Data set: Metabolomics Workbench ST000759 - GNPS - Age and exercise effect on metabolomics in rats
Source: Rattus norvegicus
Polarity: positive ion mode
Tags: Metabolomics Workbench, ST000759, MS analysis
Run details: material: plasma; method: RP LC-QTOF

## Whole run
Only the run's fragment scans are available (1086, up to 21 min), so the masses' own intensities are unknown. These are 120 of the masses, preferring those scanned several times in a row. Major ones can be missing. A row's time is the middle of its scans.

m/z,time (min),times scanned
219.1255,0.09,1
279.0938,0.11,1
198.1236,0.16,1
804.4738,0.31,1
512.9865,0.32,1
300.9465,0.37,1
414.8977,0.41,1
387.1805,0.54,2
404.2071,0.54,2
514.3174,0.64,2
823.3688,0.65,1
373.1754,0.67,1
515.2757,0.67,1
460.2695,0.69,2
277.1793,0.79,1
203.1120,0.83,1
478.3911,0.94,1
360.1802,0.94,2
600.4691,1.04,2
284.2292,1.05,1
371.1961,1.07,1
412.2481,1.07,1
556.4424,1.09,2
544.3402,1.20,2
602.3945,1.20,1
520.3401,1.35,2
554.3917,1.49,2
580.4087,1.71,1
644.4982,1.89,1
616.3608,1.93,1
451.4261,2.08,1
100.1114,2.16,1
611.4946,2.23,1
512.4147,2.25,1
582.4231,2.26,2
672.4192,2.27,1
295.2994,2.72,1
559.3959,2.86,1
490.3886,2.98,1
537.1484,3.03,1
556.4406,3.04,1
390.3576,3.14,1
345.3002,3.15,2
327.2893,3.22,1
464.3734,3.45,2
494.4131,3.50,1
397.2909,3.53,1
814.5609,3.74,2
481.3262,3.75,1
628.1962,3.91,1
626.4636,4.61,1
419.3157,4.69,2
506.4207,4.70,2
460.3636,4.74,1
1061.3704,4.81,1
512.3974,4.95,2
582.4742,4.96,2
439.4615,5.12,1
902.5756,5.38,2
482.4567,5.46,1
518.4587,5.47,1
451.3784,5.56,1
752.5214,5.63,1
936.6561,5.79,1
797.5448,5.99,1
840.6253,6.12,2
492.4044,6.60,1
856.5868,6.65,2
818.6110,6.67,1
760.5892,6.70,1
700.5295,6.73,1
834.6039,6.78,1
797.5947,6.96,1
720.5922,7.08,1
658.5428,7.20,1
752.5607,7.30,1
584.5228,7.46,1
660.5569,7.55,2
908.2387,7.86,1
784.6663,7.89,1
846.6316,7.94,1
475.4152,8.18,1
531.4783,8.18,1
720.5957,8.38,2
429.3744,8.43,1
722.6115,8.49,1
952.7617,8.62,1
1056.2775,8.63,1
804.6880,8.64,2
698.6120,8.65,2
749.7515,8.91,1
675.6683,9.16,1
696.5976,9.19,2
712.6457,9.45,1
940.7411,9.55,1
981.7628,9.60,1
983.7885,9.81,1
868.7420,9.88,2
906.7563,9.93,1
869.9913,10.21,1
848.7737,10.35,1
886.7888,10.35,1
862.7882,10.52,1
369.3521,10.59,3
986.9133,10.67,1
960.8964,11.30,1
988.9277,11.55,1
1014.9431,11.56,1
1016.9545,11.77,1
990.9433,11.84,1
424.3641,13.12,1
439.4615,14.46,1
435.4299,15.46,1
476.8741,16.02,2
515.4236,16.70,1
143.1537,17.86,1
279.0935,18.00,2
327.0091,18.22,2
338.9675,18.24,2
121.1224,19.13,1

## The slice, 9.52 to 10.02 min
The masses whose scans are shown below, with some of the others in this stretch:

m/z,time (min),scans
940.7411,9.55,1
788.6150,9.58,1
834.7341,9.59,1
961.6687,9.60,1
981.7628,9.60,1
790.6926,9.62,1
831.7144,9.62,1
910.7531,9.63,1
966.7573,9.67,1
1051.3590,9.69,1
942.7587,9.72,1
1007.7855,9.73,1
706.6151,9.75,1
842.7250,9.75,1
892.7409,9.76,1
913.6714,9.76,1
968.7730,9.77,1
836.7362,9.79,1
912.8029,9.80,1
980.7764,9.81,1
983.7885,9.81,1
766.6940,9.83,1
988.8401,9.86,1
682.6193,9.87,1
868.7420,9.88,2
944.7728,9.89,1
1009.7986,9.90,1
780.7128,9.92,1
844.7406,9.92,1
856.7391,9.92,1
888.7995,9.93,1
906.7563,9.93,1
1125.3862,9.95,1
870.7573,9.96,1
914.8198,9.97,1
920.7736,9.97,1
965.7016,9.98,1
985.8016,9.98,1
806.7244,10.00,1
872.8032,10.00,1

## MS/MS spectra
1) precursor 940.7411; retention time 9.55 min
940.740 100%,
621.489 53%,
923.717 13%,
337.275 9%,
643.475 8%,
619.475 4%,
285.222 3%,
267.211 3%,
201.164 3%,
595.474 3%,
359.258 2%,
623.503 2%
Lipid: TG 58:12 (C61H94O6, [M+NH4]+). Only the total of carbons and double bonds is known.
Fragment ions:
  201.164: C15H21+
  267.211: C20H27+
  285.222: C20H29O+
  337.275: C21H37O3+
  595.474: C39H63O4+
  619.475: C41H63O4+
  621.489: C41H65O4+
  643.475: C43H63O4+
  923.717: C61H95O6+ (loss of NH3)
  940.740: C61H98NO6+ precursor

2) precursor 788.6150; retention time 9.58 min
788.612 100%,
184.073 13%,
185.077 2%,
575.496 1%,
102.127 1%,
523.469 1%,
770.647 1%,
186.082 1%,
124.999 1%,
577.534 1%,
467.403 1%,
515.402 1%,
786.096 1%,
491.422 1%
PC 36:1, C44H86NO8P, [M+H]+; phosphatidylcholine by its class-specific fragments. Only the total of carbons and double bonds is known.
Fragment ions:
  102.127: C6H16N+
  124.999: C2H6O4P+
  184.073: C5H15NO4P+
  523.469: C33H63O4+
  788.612: C44H87NO8P+ precursor

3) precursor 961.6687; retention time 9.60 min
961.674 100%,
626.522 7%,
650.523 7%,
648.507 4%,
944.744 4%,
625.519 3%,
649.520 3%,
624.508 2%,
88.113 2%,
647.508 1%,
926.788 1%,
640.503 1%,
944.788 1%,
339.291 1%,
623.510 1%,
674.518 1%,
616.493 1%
Comes out with scan 1, and the two masses fit one molecule, C61H94O6, as [M+NH4]+ there and [M+K]+ here. The ion is then C61H94KO6+.
Fragment ions:
  339.291: C21H39O3+
  647.508: C43H67O4+
  961.674: C61H94KO6+ precursor

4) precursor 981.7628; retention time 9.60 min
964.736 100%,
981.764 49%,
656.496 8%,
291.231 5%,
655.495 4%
Best ion formula, uncertain: C63H101N2O6+. This ion alone may not settle the call. (p = 0.65).
Fragment ions:
  291.231: C19H31O2+
  964.736: C63H98NO6+ (loss of NH3)
  981.764: C63H101N2O6+ precursor

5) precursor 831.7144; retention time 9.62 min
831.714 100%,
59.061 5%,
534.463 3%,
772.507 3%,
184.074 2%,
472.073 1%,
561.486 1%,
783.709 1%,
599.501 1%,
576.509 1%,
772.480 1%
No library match. No formula scored well. Losses from the precursor: CH4S to 783.709. Small ions: 59.061 C2H7N2+.

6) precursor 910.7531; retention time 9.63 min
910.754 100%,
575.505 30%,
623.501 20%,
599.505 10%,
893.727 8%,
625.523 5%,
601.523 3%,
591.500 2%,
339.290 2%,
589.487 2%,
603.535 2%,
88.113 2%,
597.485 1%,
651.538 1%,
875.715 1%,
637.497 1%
Likely formula C57H96O7 ([M+NH4]+, ion C57H100NO7+). (p = 0.93).
Fragment ions:
  339.290: C21H39O3+
  575.505: C37H67O4+
  591.500: C37H67O5+
  597.485: C39H65O4+
  599.505: C39H67O4+
  603.535: C39H71O4+
  623.501: C41H67O4+
  625.523: C41H69O4+
  893.727: C57H97O7+ (loss of NH3)
  910.754: C57H100NO7+ precursor

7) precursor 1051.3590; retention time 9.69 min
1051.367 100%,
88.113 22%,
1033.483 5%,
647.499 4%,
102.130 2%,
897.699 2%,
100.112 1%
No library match. No formula scored well. Small ions: 100.112 C6H14N+, 88.113 C5H14N+.

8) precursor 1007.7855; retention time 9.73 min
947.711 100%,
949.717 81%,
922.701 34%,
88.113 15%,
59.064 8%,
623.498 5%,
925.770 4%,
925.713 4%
Ion formula C65H103N2O6+; adduct and structure open. This ion alone may not settle the call. (p = 0.96).
Fragment ions:
  88.113: C5H14N+
  922.701: C64H92NO3+
  947.711: C63H95O6+ (loss of C2H8N2)

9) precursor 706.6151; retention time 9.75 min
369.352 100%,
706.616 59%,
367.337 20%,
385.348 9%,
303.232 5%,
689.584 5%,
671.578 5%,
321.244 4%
[M+NH4]+ of CE 20:4;O, C47H76O3. (p = 0.98).
Fragment ions:
  303.232: C20H31O2+
  321.244: C20H33O3+
  367.337: C27H43+
  369.352: C27H45+
  385.348: C27H45O+
  671.578: C47H75O2+ (loss of H2O + NH3)
  689.584: C47H77O3+ (loss of NH3)
  706.616: C47H80NO3+ precursor

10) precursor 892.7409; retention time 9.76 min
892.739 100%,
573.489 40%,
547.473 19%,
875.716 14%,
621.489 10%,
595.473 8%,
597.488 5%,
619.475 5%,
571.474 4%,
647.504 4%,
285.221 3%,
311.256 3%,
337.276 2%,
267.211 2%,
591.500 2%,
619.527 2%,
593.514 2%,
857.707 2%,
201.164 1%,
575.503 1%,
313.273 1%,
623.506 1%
Lipid: TG 54:8 (C57H94O6, [M+NH4]+). Sum composition; the individual chains are not resolved.
Fragment ions:
  267.211: C20H27+
  285.221: C20H29O+
  337.276: C21H37O3+
  547.473: C35H63O4+
  571.474: C37H63O4+
  573.489: C37H65O4+
  591.500: C37H67O5+
  593.514: C37H69O5+
  595.473: C39H63O4+
  597.488: C39H65O4+
  619.475: C41H63O4+
  619.527: C39H71O5+
  621.489: C41H65O4+
  647.504: C43H67O4+
  875.716: C57H95O6+ (loss of NH3)
  892.739: C57H98NO6+ precursor

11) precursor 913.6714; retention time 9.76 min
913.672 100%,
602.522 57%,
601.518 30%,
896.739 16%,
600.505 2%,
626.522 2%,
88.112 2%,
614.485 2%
Elutes with scan 10, and together they fit one molecule, C57H94O6, as [M+NH4]+ there and [M+K]+ here. So this ion is probably C57H94KO6+.
Fragment ions:
  601.518: C39H69O4+
  913.672: C57H94KO6+ precursor

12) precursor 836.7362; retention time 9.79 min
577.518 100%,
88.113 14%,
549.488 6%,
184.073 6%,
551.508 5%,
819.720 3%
Best ion formula, uncertain: C51H98NO7+. (p = 0.67).
Fragment ions:
  549.488: C35H65O4+
  551.508: C35H67O4+
  577.518: C37H69O4+

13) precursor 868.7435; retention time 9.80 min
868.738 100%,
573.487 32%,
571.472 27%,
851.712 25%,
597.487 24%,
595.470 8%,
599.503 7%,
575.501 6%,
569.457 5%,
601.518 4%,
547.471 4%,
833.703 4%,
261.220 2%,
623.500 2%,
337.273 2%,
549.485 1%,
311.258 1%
Level 3: TG 52:6 | C55H94O6 | [M+NH4]+. Sum composition; the individual chains are not resolved.
Fragment ions:
  261.220: C18H29O+
  337.273: C21H37O3+
  547.471: C35H63O4+
  549.485: C35H65O4+
  569.457: C37H61O4+
  571.472: C37H63O4+
  573.487: C37H65O4+
  575.501: C37H67O4+
  595.470: C39H63O4+
  597.487: C39H65O4+
  599.503: C39H67O4+
  601.518: C39H69O4+
  623.500: C41H67O4+
  833.703: C55H93O5+ (loss of H2O + NH3)
  851.712: C55H95O6+ (loss of NH3)
  868.738: C55H98NO6+ precursor

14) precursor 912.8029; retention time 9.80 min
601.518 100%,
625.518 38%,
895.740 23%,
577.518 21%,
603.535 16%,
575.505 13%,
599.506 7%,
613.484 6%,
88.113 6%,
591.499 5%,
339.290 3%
triacylglycerol; TG 55:5; C58H102O6; [M+NH4]+. Only the total of carbons and double bonds is known.
Fragment ions:
  88.113: C5H14N+
  575.505: C37H67O4+
  577.518: C37H69O4+
  591.499: C37H67O5+
  599.506: C39H67O4+
  601.518: C39H69O4+
  603.535: C39H71O4+
  613.484: C39H65O5+
  625.518: C41H69O4+

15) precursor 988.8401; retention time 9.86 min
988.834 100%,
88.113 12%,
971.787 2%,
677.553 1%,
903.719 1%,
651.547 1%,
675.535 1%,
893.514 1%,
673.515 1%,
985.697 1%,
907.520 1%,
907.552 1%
Best ion formula, uncertain: C64H110NO6+. (p = 0.71).
Fragment ions:
  673.515: C45H69O4+
  675.535: C45H71O4+
  677.553: C45H73O4+
  988.834: C64H110NO6+ precursor

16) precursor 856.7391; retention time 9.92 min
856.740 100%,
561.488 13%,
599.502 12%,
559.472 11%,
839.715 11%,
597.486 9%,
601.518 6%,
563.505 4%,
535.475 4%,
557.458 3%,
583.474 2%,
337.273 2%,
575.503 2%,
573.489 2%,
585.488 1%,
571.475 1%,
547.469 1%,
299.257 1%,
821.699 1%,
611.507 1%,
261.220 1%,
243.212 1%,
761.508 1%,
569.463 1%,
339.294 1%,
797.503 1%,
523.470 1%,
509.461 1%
Ion formula C54H98NO6+; adduct and structure open. (p = 1.00). Likely class: Glycerolipids.
Fragment ions:
  243.212: C18H27+
  261.220: C18H29O+
  299.257: C18H35O3+
  337.273: C21H37O3+
  523.470: C33H63O4+
  547.469: C35H63O4+
  557.458: C36H61O4+
  559.472: C36H63O4+
  561.488: C36H65O4+
  563.505: C36H67O4+
  571.475: C37H63O4+
  573.489: C37H65O4+
  575.503: C37H67O4+
  583.474: C38H63O4+
  585.488: C38H65O4+
  597.486: C39H65O4+
  599.502: C39H67O4+
  601.518: C39H69O4+
  611.507: C40H67O4+
  821.699: C54H93O5+ (loss of H2O + NH3)
  839.715: C54H95O6+ (loss of NH3)
  856.740: C54H98NO6+ precursor

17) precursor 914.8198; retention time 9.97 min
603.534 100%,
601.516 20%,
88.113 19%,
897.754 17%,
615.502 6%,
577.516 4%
Ion formula C58H108NO6+; adduct and structure open. (p = 0.99).
Fragment ions:
  601.516: C39H69O4+
  603.534: C39H71O4+
  615.502: C39H67O5+

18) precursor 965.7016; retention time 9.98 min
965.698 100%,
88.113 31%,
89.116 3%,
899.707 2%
Best ion formula, uncertain: C61H98KO6+. This ion alone may not settle the call.

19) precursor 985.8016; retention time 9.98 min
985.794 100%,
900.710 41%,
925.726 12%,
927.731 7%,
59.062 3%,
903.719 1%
Best ion formula, uncertain: C63H105N2O6+. This ion alone may not settle the call. (p = 0.67).
Fragment ions:
  900.710: C58H94NO6+ (loss of C5H11N)
  925.726: C61H97O6+ (loss of C2H8N2)
  985.794: C63H105N2O6+ precursor

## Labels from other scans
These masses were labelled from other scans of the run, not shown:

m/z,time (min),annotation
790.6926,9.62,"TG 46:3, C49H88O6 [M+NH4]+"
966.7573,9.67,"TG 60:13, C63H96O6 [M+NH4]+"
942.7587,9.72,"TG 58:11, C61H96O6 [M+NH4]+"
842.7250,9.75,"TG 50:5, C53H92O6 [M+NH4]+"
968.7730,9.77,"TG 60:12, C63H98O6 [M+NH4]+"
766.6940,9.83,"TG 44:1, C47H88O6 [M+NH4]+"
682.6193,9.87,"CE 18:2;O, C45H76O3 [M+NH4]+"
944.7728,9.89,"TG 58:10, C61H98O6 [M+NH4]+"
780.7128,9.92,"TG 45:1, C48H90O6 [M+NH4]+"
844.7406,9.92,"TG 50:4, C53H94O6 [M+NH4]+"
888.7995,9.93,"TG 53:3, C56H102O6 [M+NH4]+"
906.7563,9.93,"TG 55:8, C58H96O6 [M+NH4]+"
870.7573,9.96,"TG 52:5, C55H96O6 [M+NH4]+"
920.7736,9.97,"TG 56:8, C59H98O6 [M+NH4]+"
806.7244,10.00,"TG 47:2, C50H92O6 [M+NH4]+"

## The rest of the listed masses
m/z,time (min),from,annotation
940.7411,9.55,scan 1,"TG 58:12, C61H94O6 [M+NH4]+"
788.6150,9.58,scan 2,"PC 36:1, C44H86NO8P [M+H]+"
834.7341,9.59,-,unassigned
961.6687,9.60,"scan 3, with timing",probably [M+K]+ of the molecule that gives 940.7411 (TG 58:12)
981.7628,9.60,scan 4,tentatively C63H101N2O6+
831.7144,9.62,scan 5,unassigned
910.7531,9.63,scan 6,probably C57H96O7 [M+NH4]+
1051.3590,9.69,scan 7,unassigned
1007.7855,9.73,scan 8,probably C65H103N2O6+
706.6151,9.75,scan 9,"CE 20:4;O, C47H76O3 [M+NH4]+"
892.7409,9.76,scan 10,"TG 54:8, C57H94O6 [M+NH4]+"
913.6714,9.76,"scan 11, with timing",probably [M+K]+ of the molecule that gives 892.7409 (TG 54:8)
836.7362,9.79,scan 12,tentatively C51H98NO7+
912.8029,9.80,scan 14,"TG 55:5, C58H102O6 [M+NH4]+"
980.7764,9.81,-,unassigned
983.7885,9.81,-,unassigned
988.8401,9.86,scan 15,tentatively C64H110NO6+
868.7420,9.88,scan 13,"TG 52:6, C55H94O6 [M+NH4]+"
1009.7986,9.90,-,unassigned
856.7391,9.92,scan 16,C54H98NO6+
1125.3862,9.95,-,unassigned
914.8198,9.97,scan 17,C58H108NO6+
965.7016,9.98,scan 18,tentatively C61H98KO6+
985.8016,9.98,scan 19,tentatively C63H105N2O6+
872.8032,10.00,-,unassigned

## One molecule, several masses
- At 9.55 min, 2 masses probably come from one molecule, TG 58:12 (C61H94O6): 940.7411 [M+NH4]+ and 961.6687 [M+K]+.
- At 9.76 min, 2 masses probably come from one molecule, TG 54:8 (C57H94O6): 892.7409 [M+NH4]+ and 913.6714 [M+K]+.